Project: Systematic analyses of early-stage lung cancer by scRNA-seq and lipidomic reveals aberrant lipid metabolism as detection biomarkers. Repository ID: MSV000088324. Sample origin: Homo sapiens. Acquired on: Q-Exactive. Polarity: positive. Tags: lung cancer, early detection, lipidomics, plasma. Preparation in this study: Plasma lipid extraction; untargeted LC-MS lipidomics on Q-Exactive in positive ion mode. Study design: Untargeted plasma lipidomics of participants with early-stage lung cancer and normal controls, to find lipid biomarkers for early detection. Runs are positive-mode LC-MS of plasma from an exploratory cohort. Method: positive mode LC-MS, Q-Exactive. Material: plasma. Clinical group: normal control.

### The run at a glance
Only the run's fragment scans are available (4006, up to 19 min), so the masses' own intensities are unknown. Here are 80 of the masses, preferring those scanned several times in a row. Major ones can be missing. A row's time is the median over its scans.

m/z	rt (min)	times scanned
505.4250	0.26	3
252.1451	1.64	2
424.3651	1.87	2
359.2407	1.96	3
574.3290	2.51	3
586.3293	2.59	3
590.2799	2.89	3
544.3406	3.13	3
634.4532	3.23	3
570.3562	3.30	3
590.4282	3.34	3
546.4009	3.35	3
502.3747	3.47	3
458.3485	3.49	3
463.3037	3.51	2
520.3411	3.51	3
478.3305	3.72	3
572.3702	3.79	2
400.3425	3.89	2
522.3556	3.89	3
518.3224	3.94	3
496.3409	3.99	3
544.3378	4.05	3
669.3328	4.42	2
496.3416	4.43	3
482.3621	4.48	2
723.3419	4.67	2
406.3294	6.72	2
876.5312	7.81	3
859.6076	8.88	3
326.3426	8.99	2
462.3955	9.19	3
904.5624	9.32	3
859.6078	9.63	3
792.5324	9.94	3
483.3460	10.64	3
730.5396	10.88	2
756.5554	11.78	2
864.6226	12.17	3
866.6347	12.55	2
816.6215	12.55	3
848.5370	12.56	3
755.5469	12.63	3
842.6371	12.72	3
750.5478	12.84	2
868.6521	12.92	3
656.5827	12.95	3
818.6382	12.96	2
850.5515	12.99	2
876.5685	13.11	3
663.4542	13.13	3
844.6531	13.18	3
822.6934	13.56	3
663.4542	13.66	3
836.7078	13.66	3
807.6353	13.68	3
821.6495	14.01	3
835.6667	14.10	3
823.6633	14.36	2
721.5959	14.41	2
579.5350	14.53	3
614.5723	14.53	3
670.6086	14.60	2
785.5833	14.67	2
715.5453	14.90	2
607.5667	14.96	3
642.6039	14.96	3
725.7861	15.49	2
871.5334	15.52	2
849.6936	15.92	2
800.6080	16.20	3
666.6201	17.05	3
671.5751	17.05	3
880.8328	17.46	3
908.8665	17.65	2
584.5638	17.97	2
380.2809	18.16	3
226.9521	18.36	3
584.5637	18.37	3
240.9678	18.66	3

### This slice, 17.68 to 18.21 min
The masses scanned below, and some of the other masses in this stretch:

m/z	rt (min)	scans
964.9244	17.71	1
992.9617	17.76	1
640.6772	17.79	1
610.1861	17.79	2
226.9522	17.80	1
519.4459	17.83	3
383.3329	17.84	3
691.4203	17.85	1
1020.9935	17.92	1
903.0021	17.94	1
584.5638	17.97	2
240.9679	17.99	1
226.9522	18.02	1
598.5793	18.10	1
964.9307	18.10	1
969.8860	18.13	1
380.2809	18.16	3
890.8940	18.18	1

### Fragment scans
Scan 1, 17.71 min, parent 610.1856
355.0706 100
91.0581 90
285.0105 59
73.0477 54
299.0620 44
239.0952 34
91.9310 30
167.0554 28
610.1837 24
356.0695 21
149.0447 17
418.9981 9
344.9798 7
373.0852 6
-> Likely siloxane background ion. Estimated probability 0.95.

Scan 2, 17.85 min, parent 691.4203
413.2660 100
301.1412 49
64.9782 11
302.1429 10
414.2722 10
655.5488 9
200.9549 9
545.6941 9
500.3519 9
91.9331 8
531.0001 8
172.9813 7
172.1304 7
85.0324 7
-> Ion C40H60NaO8+, likely [M+Na]+ of C40H60O8; structure open. Estimated probability 0.74.
Peaks: m/z 413.2660 C24H38NaO4+ | m/z 301.1412 C16H22NaO4+
Ranked candidates for C40H60O8 [M+Na]+: CCC(C)C(=O)c1c(O)c(CC=C(C)C)c(O)c(C(CCCCC(C)C)c2c(O)c(CC=C(C)C)c(O)c(C(O)C(C)CC)c2O)c1O (in silico), p=16% | other, p=84%

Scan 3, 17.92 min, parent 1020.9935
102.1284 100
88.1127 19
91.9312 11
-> Best ion formula, uncertain: C65H130NO6+. Estimated probability 0.85.

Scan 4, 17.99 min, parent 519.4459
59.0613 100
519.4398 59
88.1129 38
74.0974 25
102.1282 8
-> Small ions: 102.1282 C6H16N+, 88.1129 C5H14N+, 74.0974 C4H12N+, 59.0613 C2H7N2+.

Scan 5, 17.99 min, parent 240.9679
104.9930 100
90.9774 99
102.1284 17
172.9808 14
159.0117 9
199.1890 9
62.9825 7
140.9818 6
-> Probably not a sample metabolite as such: salt cluster ion, C4H5O6Na4+. Estimated probability 0.97.

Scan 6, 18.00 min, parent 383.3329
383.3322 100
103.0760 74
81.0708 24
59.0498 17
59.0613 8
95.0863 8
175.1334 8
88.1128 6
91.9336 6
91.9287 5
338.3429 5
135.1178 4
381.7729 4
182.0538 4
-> Small ions: 135.1178 C10H15+, 95.0863 C7H11+, 88.1128 C5H14N+, 81.0708 C6H9+, 59.0613 C2H7N2+, 59.0498 C3H7O+.

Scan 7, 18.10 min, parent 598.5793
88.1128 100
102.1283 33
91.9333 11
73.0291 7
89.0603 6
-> Best ion formula, uncertain: C37H76NO4+. Estimated probability 0.62.
Peaks: m/z 73.0291 C3H5O2+

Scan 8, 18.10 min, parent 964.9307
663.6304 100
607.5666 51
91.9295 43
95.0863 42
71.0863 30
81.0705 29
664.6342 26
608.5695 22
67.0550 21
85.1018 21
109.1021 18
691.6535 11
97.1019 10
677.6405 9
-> [M+NH4]+ of TG 58:0, C61H118O6 (rule-based lipid annotation). Only the total of carbons and double bonds is known.
Peaks: m/z 663.6304 C43H83O4+ | m/z 607.5666 C39H75O4+ | m/z 109.1021 C8H13+ | m/z 97.1019 C7H13+ | m/z 95.0863 C7H11+ | m/z 85.1018 C6H13+ | m/z 81.0705 C6H9+ | m/z 71.0863 C5H11+ | m/z 67.0550 C5H7+

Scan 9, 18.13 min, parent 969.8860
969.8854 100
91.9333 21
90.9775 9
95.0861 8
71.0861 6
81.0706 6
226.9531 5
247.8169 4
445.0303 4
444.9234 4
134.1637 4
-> Comes out with scan 8, and the two masses fit one molecule, C61H118O6, as [M+NH4]+ there and [M+Na]+ here. That would make the ion C61H118NaO6+.

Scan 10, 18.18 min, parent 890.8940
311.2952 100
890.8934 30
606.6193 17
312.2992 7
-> Tentatively CCCCCCCCCCCCCCCCCCN(CCOC(=O)CCCCCCCCCCCCCCCCC)CCOC(=O)CCCCCCCCCCCCCCCCC or a related isomer (C58H115NO4, [M+H]+). Estimated probability 0.59.
Peaks: m/z 890.8934 C58H116NO4+ precursor | m/z 606.6193 C40H80NO2+ | m/z 311.2952 C20H39O2+

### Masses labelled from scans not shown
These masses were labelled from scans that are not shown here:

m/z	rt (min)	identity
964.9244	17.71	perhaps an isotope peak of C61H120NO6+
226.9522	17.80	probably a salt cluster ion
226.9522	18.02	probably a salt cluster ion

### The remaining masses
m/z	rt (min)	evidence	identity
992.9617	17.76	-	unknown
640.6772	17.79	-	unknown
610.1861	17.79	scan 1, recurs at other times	probably a siloxane background ion (perhaps background, or a peak's tail)
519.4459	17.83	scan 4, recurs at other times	unknown (perhaps background, or a peak's tail)
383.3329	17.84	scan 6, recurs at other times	unknown (perhaps background, or a peak's tail)
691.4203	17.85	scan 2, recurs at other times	probably C40H60O8 [M+Na]+ (perhaps background, or a peak's tail)
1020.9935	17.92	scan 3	tentatively C65H130NO6+
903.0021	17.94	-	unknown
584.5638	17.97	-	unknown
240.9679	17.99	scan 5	probably a salt cluster ion
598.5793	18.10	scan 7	tentatively C37H76NO4+
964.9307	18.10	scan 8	TG 58:0, C61H118O6 [M+NH4]+
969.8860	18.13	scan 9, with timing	probably [M+Na]+ of the molecule that gives 964.9307 (TG 58:0)
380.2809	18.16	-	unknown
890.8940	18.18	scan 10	tentatively CCCCCCCCCCCCCCCCCCN(CCOC(=O)CCCCCCCCCCCCCCCCC)CCOC(=O)CCCCCCCCCCCCCCCCC or an isomer, C58H115NO4 [M+H]+

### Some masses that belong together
- At 18.10 min, 2 masses probably come from one molecule, TG 58:0 (C61H118O6): 964.9307 [M+NH4]+ and 969.8860 [M+Na]+.